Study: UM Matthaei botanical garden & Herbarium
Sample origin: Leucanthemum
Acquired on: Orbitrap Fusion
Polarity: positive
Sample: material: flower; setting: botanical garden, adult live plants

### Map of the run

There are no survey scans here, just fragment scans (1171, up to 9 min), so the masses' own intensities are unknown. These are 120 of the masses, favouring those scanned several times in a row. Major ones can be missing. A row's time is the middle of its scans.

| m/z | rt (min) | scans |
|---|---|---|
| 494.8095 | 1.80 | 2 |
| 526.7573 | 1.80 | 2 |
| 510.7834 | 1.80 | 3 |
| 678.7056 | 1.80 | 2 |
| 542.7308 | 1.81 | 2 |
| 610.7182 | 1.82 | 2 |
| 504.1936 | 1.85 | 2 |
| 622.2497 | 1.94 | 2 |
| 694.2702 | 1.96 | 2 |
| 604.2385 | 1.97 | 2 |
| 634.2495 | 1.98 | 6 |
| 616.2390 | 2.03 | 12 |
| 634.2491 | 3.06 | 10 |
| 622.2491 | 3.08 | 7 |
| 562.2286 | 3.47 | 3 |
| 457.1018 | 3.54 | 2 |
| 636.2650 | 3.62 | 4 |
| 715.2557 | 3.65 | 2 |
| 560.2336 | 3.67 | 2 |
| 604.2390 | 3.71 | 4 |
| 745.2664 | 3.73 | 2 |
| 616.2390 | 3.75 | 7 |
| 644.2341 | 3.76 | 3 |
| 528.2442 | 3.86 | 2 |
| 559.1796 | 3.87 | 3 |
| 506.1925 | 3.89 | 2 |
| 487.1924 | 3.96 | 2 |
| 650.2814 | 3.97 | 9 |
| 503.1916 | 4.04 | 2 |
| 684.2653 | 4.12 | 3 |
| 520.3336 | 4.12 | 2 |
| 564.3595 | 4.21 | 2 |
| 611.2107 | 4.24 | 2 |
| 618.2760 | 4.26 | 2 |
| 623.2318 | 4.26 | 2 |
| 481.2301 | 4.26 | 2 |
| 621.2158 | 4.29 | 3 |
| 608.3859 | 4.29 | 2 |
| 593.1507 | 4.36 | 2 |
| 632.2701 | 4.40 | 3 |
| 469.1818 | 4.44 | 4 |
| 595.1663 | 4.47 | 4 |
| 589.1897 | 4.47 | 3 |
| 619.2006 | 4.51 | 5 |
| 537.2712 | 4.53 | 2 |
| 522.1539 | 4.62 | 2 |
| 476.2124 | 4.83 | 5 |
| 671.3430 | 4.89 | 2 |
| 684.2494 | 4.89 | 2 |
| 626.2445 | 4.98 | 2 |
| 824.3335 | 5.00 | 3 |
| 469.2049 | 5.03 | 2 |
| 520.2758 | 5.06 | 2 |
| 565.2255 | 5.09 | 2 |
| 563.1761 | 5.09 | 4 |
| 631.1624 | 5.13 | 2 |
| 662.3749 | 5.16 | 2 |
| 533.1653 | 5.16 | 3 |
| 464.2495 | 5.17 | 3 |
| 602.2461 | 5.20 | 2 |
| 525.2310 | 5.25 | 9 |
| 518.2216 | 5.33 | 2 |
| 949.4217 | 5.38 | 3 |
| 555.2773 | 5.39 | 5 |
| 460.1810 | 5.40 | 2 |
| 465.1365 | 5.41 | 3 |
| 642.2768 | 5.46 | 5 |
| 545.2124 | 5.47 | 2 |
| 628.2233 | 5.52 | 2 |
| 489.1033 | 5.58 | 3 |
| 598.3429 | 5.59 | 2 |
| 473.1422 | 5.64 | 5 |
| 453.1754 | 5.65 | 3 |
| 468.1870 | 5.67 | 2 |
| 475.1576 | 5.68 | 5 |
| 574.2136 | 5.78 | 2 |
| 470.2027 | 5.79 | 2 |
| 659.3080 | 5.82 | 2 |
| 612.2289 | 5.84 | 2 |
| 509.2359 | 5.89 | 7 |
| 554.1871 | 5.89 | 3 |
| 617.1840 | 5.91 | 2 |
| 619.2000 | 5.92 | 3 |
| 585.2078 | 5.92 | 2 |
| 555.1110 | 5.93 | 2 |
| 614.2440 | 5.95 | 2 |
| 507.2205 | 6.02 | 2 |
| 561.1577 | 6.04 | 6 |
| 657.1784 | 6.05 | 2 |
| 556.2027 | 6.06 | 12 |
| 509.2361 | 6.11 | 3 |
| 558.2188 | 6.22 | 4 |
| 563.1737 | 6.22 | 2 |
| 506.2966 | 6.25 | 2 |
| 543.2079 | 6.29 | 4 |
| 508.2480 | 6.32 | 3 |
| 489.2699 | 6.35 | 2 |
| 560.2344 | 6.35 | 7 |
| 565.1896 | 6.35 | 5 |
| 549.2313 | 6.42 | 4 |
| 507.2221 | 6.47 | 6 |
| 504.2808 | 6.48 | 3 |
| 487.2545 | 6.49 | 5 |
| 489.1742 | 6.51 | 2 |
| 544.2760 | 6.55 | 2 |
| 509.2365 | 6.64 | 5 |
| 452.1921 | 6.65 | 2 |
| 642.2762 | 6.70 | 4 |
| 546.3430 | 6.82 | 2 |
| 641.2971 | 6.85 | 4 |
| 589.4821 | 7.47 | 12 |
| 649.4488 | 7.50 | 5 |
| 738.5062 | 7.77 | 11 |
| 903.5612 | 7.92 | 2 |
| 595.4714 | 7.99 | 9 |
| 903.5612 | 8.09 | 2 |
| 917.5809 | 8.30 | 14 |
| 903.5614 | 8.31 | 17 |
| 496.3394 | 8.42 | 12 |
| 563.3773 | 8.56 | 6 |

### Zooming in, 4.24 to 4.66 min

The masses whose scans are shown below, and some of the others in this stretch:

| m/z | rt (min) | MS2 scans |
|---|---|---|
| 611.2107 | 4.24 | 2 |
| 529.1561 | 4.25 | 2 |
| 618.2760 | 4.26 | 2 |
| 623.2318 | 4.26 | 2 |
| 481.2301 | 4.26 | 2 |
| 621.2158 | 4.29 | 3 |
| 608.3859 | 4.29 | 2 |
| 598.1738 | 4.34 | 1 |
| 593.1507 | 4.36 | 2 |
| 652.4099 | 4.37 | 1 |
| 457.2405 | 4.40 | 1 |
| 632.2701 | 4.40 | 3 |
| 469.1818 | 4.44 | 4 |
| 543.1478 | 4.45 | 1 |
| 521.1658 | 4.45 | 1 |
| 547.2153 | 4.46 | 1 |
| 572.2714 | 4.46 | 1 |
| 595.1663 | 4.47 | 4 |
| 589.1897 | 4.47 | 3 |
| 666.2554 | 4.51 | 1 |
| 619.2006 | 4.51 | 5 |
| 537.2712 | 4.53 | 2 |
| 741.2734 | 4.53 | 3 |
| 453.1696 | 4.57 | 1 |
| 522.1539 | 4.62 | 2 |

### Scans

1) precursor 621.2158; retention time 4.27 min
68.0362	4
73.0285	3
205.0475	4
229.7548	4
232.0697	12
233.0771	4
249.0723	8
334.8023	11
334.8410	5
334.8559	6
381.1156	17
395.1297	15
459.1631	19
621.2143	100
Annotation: Ion C28H38NaO14+, likely [M+Na]+ of C28H38O14; structure open.
Chance of each structure for C28H38O14 [M+Na]+: 0.44 COc1cc(C=CCO)cc(OC)c1OC(CO)C(O)c1cc(OC)c(OC2OC(CO)C(O)C(O)C2O)c(OC)c1; 0.04 COc1cc(C(O)C(COC2OC(CO)C(O)C(O)C2O)Oc2c(OC)cc(CC=CO)cc2OC)cc(OC)c1O; 0.04 COc1cc(OC(CO)C(O)c2cc(OC)c(OC3OC(CO)C(O)C(O)C3O)c(OC)c2)c(OC)cc1C=CCO; 0.48 none of these
Peak formulas, by exact mass: 73.0285: C3H5O2+; 205.0475: C9H10NaO4+; 232.0697: C11H13NaO4+•; 233.0771: C11H14NaO4+; 249.0723: C11H14NaO5+; 395.1297: C17H24NaO9+; 459.1631: C22H28NaO9+ loss of C6H10O5; 621.2143: precursor

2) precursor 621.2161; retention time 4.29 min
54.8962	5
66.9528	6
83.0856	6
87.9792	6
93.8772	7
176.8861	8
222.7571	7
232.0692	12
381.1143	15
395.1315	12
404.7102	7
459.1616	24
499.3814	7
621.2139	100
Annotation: Tentative composition C28H38NaO14+.
Peak formulas, by exact mass: 83.0856: C6H11+; 232.0692: C11H13NaO4+•; 381.1143: C16H22NaO9+; 459.1616: C22H28NaO9+ loss of C6H10O5; 621.2139: precursor

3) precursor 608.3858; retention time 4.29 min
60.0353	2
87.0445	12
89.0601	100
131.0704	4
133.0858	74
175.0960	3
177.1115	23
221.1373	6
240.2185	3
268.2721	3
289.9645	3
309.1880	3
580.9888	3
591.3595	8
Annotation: Tentative: HO-PEG13-OH (C26H54O14, [M+NH4]+), OCCOCCOCCOCCOCCOCCOCCOCCOCCOCCOCCOCCOCCO, or a close isomer.
Peak formulas, by exact mass: 87.0445: C4H7O2+; 89.0601: C4H9O2+; 133.0858: C6H13O3+; 177.1115: C8H17O4+; 221.1373: C10H21O5+

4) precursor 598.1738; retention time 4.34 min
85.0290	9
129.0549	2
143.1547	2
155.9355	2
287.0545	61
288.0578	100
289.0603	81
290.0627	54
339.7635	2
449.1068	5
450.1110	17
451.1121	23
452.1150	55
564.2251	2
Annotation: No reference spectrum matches. No formula scored well. Precursor loses C6H10O4 to 452.1150. Low-mass fragments fit 85.0290 C4H5O2+.

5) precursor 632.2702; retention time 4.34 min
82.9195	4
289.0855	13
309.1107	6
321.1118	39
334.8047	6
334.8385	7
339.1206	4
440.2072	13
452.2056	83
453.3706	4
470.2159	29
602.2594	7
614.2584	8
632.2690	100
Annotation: Ion C32H42NO12+, likely [M+H]+ of C32H41NO12; structure open.
Peak formulas, by exact mass: 289.0855: C19H13O3+; 309.1107: C19H17O4+; 321.1118: C20H17O4+; 339.1206: C20H19O5+; 440.2072: C25H30NO6+ loss of C7H12O6; 452.2056: C26H30NO6+ loss of C6H12O6; 470.2159: C26H32NO7+ loss of C6H10O5; 602.2594: C31H40NO11+ loss of CH2O; 614.2584: C32H40NO11+ loss of H2O; 632.2690: precursor

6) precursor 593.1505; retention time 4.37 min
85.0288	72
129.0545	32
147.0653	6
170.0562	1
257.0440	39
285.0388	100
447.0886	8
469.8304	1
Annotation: Ion C27H29O15+, likely [M+H]+ of C27H28O15; structure open.
Chance of each structure for C27H28O15 [M+H]+: 0.09 CC1OC(OCC2OC(Oc3ccc4c(c3)oc3c5ccc(O)c(O)c5oc(=O)c43)C(O)C(O)C2O)C(O)C(O)C1O (in silico); 0.03 CC1OC(OC2C(Oc3ccc4c(c3)oc3c5ccc(O)c(O)c5oc(=O)c43)OC(CO)C(O)C2O)C(O)C(O)C1O (in silico); 0.88 none of these
Peak formulas, by exact mass: 85.0288: C4H5O2+; 129.0545: C6H9O3+; 147.0653: C6H11O4+; 257.0440: C14H9O5+; 285.0388: C15H9O6+

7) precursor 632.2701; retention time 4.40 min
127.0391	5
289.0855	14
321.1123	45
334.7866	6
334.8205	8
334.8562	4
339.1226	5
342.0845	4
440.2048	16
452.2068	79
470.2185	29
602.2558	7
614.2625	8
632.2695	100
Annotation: Ion C32H42NO12+, likely [M+H]+ of C32H41NO12; structure open.
Peak formulas, by exact mass: 127.0391: C6H7O3+; 289.0855: C19H13O3+; 321.1123: C20H17O4+; 339.1226: C20H19O5+; 342.0845: C14H16NO9+; 452.2068: C26H30NO6+ loss of C6H12O6; 470.2185: C26H32NO7+ loss of C6H10O5; 602.2558: C31H40NO11+ loss of CH2O; 614.2625: C32H40NO11+ loss of H2O; 632.2695: precursor

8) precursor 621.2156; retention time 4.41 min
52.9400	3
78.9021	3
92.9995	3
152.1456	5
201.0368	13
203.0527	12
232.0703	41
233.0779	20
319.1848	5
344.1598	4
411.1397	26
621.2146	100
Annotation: Ion C28H38NaO14+, likely [M+Na]+ of C28H38O14; structure open.
Chance of each structure for C28H38O14 [M+Na]+: 0.49 COc1cc(C(OC2OC(CO)C(O)C(O)C2O)C(CO)Oc2c(OC)cc(C=CCO)cc2OC)cc(OC)c1O; 0.10 COc1cc(C(O)C(COC2OC(CO)C(O)C(O)C2O)Oc2c(OC)cc(CC=CO)cc2OC)cc(OC)c1O; 0.04 COc1cc(C(O)C(COC2C(O)OC(CO)C(O)C2O)Oc2c(OC)cc(C=CCO)cc2OC)cc(OC)c1O; 0.37 none of these
Peak formulas, by exact mass: 201.0368: C6H10NaO6+; 203.0527: C6H12NaO6+; 232.0703: C11H13NaO4+•; 233.0779: C11H14NaO4+; 411.1397: C21H24NaO7+; 621.2146: precursor

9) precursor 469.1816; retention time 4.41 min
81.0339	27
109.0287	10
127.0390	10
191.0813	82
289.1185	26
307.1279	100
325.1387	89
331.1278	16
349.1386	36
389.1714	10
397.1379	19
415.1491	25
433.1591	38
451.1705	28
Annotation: Tentative composition C21H29N2O10+.
Peak formulas, by exact mass: 81.0339: C5H5O+; 109.0287: C6H5O2+; 127.0390: C6H7O3+; 191.0813: C10H11N2O2+; 289.1185: C15H17N2O4+ loss of C6H12O6; 307.1279: C15H19N2O5+ loss of C6H10O5; 325.1387: C15H21N2O6+ loss of C6H8O4; 331.1278: C17H19N2O5+ loss of C4H10O5; 349.1386: C17H21N2O6+ loss of C4H8O4; 389.1714: C20H25N2O6+ loss of CH4O4; 397.1379: C21H21N2O6+; 415.1491: C21H23N2O7+ loss of 3 H2O; 433.1591: C21H25N2O8+ loss of 2 H2O; 451.1705: C21H27N2O9+ loss of H2O

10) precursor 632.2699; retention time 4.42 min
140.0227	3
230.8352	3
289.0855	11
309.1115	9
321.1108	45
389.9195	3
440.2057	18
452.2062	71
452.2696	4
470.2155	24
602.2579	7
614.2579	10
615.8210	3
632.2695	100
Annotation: Ion C32H42NO12+, likely [M+H]+ of C32H41NO12; structure open.
Peak formulas, by exact mass: 289.0855: C19H13O3+; 309.1115: C19H17O4+; 321.1108: C20H17O4+; 440.2057: C25H30NO6+ loss of C7H12O6; 452.2062: C26H30NO6+ loss of C6H12O6; 602.2579: C31H40NO11+ loss of CH2O; 614.2579: C32H40NO11+ loss of H2O; 632.2695: precursor

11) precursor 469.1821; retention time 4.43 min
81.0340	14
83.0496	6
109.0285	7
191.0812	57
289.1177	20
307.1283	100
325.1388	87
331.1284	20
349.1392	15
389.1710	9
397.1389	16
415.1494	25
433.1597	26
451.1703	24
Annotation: Tentative composition C21H29N2O10+.
Peak formulas, by exact mass: 81.0340: C5H5O+; 83.0496: C5H7O+; 109.0285: C6H5O2+; 191.0812: C10H11N2O2+; 289.1177: C15H17N2O4+ loss of C6H12O6; 307.1283: C15H19N2O5+ loss of C6H10O5; 325.1388: C15H21N2O6+ loss of C6H8O4; 331.1284: C17H19N2O5+ loss of C4H10O5; 349.1392: C17H21N2O6+ loss of C4H8O4; 389.1710: C20H25N2O6+ loss of CH4O4; 397.1389: C21H21N2O6+; 415.1494: C21H23N2O7+ loss of 3 H2O; 433.1597: C21H25N2O8+ loss of 2 H2O; 451.1703: C21H27N2O9+ loss of H2O

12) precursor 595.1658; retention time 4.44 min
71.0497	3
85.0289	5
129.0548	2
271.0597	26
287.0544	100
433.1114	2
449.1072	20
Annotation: Composition C27H31O15+; not identified further.
Peak formulas, by exact mass: 85.0289: C4H5O2+; 271.0597: C15H11O5+; 287.0544: C15H11O6+; 449.1072: C21H21O11+ loss of C6H10O4

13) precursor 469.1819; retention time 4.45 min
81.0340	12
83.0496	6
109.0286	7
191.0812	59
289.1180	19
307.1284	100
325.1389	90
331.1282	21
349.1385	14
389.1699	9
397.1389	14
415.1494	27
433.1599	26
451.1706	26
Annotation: Tentative composition C21H29N2O10+.
Peak formulas, by exact mass: 81.0340: C5H5O+; 83.0496: C5H7O+; 109.0286: C6H5O2+; 191.0812: C10H11N2O2+; 289.1180: C15H17N2O4+ loss of C6H12O6; 307.1284: C15H19N2O5+ loss of C6H10O5; 325.1389: C15H21N2O6+ loss of C6H8O4; 331.1282: C17H19N2O5+ loss of C4H10O5; 349.1385: C17H21N2O6+ loss of C4H8O4; 389.1699: C20H25N2O6+ loss of CH4O4; 397.1389: C21H21N2O6+; 415.1494: C21H23N2O7+ loss of 3 H2O; 433.1599: C21H25N2O8+ loss of 2 H2O; 451.1706: C21H27N2O9+ loss of H2O

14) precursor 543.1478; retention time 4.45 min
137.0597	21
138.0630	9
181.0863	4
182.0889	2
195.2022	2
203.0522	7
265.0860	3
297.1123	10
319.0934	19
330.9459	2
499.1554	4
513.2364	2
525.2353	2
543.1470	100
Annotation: Ion C25H28NaO12+, likely [M+Na]+ of C25H28O12; structure open.
Peak formulas, by exact mass: 137.0597: C8H9O2+; 181.0863: C10H13O3+; 203.0522: C6H12NaO6+; 265.0860: C17H13O3+; 319.0934: C18H16NaO4+; 499.1554: C24H28NaO10+ loss of CO2; 543.1470: precursor

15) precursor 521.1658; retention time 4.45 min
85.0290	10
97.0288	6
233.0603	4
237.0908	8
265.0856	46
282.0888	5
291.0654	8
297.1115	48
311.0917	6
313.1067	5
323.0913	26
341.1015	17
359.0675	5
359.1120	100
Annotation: Appears at about the same time as scan 14, and together they fit one molecule, C25H28O12, as [M+Na]+ there and [M+H]+ here. That would make the ion C25H29O12+.
Peak formulas, by exact mass: 85.0290: C4H5O2+; 97.0288: C5H5O2+; 237.0908: C16H13O2+; 265.0856: C17H13O3+; 297.1115: C18H17O4+; 311.0917: C18H15O5+; 313.1067: C18H17O5+; 323.0913: C19H15O5+ loss of C6H14O7; 341.1015: C19H17O6+ loss of C6H12O6; 359.1120: C19H19O7+ loss of C6H10O5

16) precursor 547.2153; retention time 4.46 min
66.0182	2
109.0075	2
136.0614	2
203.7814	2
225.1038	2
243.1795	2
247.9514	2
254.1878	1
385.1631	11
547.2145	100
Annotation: Tentative composition C28H35O11+. A better scan would help confirm this.
Chance of each structure for C28H36O12 [M+H-H2O]+: 0.11 COc1cc(C2OCC3C(c4cc(OC)c(OC5OC(C)C(O)C(O)C5O)c(OC)c4)OCC23)cc(OC)c1O (in silico); 0.89 none of these
Peak formulas, by exact mass: 385.1631: C22H25O6+ loss of C6H10O5; 547.2145: precursor

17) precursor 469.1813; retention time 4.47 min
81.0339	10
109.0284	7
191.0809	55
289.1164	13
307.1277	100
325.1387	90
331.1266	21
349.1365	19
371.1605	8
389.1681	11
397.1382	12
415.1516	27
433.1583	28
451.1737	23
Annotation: Tentative composition C21H29N2O10+.
Peak formulas, by exact mass: 81.0339: C5H5O+; 109.0284: C6H5O2+; 191.0809: C10H11N2O2+; 307.1277: C15H19N2O5+ loss of C6H10O5; 325.1387: C15H21N2O6+ loss of C6H8O4; 349.1365: C14H23NO9+•; 371.1605: C20H23N2O5+; 389.1681: C17H27NO9+•; 397.1382: C21H21N2O6+; 415.1516: C21H23N2O7+ loss of 3 H2O; 433.1583: C21H25N2O8+ loss of 2 H2O; 451.1737: C21H27N2O9+ loss of H2O

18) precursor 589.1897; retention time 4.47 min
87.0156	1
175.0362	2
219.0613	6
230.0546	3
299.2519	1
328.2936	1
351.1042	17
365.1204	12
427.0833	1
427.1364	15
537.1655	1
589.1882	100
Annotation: Ion C27H34NaO13+, likely [M+Na]+ of C27H34O13; structure open. Class: Lignan glycosides.
Peak formulas, by exact mass: 175.0362: C8H8NaO3+; 230.0546: C11H11NaO4+•; 351.1042: C15H20NaO8+; 365.1204: C16H22NaO8+; 427.0833: C16H20NaO12+ loss of C11H14O; 427.1364: C21H24NaO8+ loss of C6H10O5; 589.1882: precursor

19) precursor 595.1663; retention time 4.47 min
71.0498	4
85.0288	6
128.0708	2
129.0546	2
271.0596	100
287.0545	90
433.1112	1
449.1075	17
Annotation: Composition C27H31O15+; not identified further.
Peak formulas, by exact mass: 85.0288: C4H5O2+; 271.0596: C15H11O5+; 287.0545: C15H11O6+; 449.1075: C21H21O11+ loss of C6H10O4

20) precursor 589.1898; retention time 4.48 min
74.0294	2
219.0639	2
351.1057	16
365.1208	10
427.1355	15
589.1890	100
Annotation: Ion C27H34NaO13+, likely [M+Na]+ of C27H34O13; structure open. Class: Lignan glycosides.
Peak formulas, by exact mass: 427.1355: C21H24NaO8+ loss of C6H10O5; 589.1890: precursor

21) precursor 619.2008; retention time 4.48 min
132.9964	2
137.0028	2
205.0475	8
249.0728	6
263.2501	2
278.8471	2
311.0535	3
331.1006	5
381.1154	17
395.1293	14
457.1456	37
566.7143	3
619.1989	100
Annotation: Ion C28H36NaO14+, likely [M+Na]+ of C28H36O14; structure open.
Chance of each structure for C28H36O14 [M+Na]+: 0.11 COc1cc(C=CC=O)cc(OC)c1OC(CO)C(O)c1cc(OC)c(OC2OC(CO)C(O)C(O)C2O)c(OC)c1 (in silico); 0.89 none of these
Peak formulas, by exact mass: 205.0475: C9H10NaO4+; 249.0728: C11H14NaO5+; 381.1154: C16H22NaO9+; 395.1293: C17H24NaO9+; 457.1456: C22H26NaO9+ loss of C6H10O5; 619.1989: precursor

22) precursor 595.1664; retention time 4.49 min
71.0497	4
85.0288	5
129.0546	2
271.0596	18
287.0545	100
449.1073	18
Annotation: Composition C27H31O15+; not identified further.
Peak formulas, by exact mass: 85.0288: C4H5O2+; 271.0596: C15H11O5+; 287.0545: C15H11O6+; 449.1073: C21H21O11+ loss of C6H10O4

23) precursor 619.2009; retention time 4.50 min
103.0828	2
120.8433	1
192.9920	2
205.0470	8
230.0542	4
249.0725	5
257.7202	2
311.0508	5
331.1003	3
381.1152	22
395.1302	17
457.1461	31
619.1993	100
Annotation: Ion C28H36NaO14+, likely [M+Na]+ of C28H36O14; structure open.
Chance of each structure for C28H36O14 [M+Na]+: 0.11 COc1cc(C=CC=O)cc(OC)c1OC(CO)C(O)c1cc(OC)c(OC2OC(CO)C(O)C(O)C2O)c(OC)c1 (in silico); 0.89 none of these
Peak formulas, by exact mass: 205.0470: C9H10NaO4+; 230.0542: C11H11NaO4+•; 249.0725: C11H14NaO5+; 381.1152: C16H22NaO9+; 395.1302: C17H24NaO9+; 457.1461: C22H26NaO9+ loss of C6H10O5; 619.1993: precursor

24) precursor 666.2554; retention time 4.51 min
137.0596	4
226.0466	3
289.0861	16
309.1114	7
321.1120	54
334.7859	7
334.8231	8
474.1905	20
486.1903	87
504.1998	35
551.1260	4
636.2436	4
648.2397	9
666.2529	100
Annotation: Tentative composition C35H40NO12+.
Peak formulas, by exact mass: 137.0596: C8H9O2+; 289.0861: C19H13O3+; 309.1114: C19H17O4+; 321.1120: C20H17O4+; 474.1905: C28H28NO6+ loss of C7H12O6; 486.1903: C29H28NO6+ loss of C6H12O6; 636.2436: C34H38NO11+ loss of CH2O; 648.2397: C35H38NO11+ loss of H2O; 666.2529: precursor

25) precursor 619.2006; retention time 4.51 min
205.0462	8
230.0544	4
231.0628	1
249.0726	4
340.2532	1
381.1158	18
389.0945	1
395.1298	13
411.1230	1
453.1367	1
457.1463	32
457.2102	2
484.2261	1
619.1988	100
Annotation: Ion C28H36NaO14+, likely [M+Na]+ of C28H36O14; structure open.
Chance of each structure for C28H36O14 [M+Na]+: 0.11 COc1cc(C=CC=O)cc(OC)c1OC(CO)C(O)c1cc(OC)c(OC2OC(CO)C(O)C(O)C2O)c(OC)c1 (in silico); 0.89 none of these
Peak formulas, by exact mass: 205.0462: C9H10NaO4+; 230.0544: C11H11NaO4+•; 249.0726: C11H14NaO5+; 395.1298: C17H24NaO9+; 457.1463: C22H26NaO9+ loss of C6H10O5; 457.2102: C22H33O10+ loss of C6H3NaO4; 619.1988: precursor

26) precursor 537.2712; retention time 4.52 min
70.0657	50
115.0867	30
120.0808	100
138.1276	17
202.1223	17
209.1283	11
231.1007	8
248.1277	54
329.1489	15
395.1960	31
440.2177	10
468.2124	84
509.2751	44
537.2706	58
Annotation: Ion C29H37N4O6+, likely [M+H]+ of C29H36N4O6; structure open.
Peak formulas, by exact mass: 70.0657: C4H8N+; 115.0867: C5H11N2O+; 120.0808: C8H10N+; 138.1276: C9H16N+; 202.1223: C13H16NO+; 209.1283: C11H17N2O2+; 248.1277: C14H18NO3+; 329.1489: C18H21N2O4+; 395.1960: C23H27N2O4+ loss of C6H10N2O2; 440.2177: C24H30N3O5+ loss of C5H7NO; 468.2124: C25H30N3O6+ loss of C4H7N; 509.2751: C28H37N4O5+ loss of CO; 537.2706: precursor

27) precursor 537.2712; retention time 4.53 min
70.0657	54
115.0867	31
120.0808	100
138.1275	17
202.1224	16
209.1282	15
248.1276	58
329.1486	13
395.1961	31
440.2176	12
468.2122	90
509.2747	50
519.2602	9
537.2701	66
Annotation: Ion C29H37N4O6+, likely [M+H]+ of C29H36N4O6; structure open.
Peak formulas, by exact mass: 70.0657: C4H8N+; 115.0867: C5H11N2O+; 120.0808: C8H10N+; 138.1275: C9H16N+; 202.1224: C13H16NO+; 209.1282: C11H17N2O2+; 248.1276: C14H18NO3+; 329.1486: C18H21N2O4+; 395.1961: C23H27N2O4+ loss of C6H10N2O2; 440.2176: C24H30N3O5+ loss of C5H7NO; 468.2122: C25H30N3O6+ loss of C4H7N; 509.2747: C28H37N4O5+ loss of CO; 519.2602: C29H35N4O5+ loss of H2O; 537.2701: precursor

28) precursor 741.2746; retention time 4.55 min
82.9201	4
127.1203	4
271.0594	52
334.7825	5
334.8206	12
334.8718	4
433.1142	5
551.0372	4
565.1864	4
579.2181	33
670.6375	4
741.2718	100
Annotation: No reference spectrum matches. Formula candidates: C36H46NaO15+, score 0.09. Precursor loses C6H10O5 to 579.2181.

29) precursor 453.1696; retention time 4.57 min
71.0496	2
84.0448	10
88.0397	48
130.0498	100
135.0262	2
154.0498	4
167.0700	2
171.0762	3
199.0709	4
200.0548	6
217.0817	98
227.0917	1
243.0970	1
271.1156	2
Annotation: Tentative composition C20H30NaO10+. A better scan would help confirm this. Some main peaks are unassigned, so the spectrum may be mixed.

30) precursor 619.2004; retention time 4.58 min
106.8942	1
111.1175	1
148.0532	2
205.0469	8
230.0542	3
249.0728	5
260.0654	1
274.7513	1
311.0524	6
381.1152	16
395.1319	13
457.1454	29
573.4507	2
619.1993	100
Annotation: Ion C28H36NaO14+, likely [M+Na]+ of C28H36O14; structure open.
Chance of each structure for C28H36O14 [M+Na]+: 0.11 COc1cc(C=CC=O)cc(OC)c1OC(CO)C(O)c1cc(OC)c(OC2OC(CO)C(O)C(O)C2O)c(OC)c1 (in silico); 0.89 none of these
Peak formulas, by exact mass: 111.1175: C8H15+; 205.0469: C9H10NaO4+; 249.0728: C11H14NaO5+; 311.0524: C15H12NaO6+; 381.1152: C16H22NaO9+; 457.1454: C22H26NaO9+ loss of C6H10O5; 619.1993: precursor

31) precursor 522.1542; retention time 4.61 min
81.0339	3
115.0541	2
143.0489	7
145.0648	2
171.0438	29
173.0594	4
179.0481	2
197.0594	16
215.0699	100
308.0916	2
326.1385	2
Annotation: Tentative composition C22H29NNaO12+. A better scan would help confirm this.
Chance of each structure for C22H29NO12 [M+Na]+: 0.24 COn1cc(CC2(O)C(=O)OC(C(CO)OC3OC(CO)C(O)C(O)C3O)C2O)c2ccccc21; 0.76 none of these
Peak formulas, by exact mass: 143.0489: C10H7O+; 171.0438: C11H7O2+; 173.0594: C11H9O2+; 197.0594: C13H9O2+; 215.0699: C13H11O3+

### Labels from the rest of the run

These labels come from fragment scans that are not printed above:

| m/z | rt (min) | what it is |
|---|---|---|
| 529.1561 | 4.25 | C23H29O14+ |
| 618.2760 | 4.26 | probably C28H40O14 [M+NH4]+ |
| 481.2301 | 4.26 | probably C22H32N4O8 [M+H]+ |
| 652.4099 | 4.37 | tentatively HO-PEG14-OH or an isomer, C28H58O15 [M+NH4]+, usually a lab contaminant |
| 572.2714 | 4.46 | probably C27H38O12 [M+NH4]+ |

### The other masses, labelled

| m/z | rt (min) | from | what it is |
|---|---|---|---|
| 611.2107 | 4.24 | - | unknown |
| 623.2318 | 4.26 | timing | probably [M+Na]+ of the molecule that gives 618.2760 (C28H40O14) |
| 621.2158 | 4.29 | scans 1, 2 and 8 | probably C28H38O14 [M+Na]+ |
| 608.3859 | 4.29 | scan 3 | tentatively HO-PEG13-OH or an isomer, C26H54O14 [M+NH4]+, usually a lab contaminant |
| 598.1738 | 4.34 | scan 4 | unknown |
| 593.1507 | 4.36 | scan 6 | probably C27H28O15 [M+H]+ |
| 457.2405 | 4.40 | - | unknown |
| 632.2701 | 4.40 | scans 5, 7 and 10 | probably C32H41NO12 [M+H]+ |
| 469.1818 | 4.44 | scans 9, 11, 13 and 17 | tentatively C21H29N2O10+ |
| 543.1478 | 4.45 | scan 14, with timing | probably [M+Na]+ of the molecule that gives 521.1658 (C25H28O12) |
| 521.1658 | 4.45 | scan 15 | probably C25H28O12 [M+H]+ |
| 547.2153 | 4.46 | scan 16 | tentatively C28H35O11+ |
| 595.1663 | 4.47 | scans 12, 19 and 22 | C27H31O15+ |
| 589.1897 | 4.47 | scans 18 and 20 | probably C27H34O13 [M+Na]+ |
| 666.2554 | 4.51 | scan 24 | tentatively C35H40NO12+ |
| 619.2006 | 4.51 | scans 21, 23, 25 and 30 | probably C28H36O14 [M+Na]+ |
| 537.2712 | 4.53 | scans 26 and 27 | probably C29H36N4O6 [M+H]+ |
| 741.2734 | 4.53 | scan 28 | unknown |
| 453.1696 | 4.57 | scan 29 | tentatively C20H30NaO10+ (the spectrum may be mixed) |
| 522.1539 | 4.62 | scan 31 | tentatively C22H29NNaO12+ |

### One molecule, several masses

- At 4.26 min, 2 masses probably come from one molecule, C28H40O14: 618.2760 [M+NH4]+ and 623.2318 [M+Na]+.
- At 4.45 min, 2 masses probably come from one molecule, C25H28O12: 521.1658 [M+H]+ and 543.1478 [M+Na]+.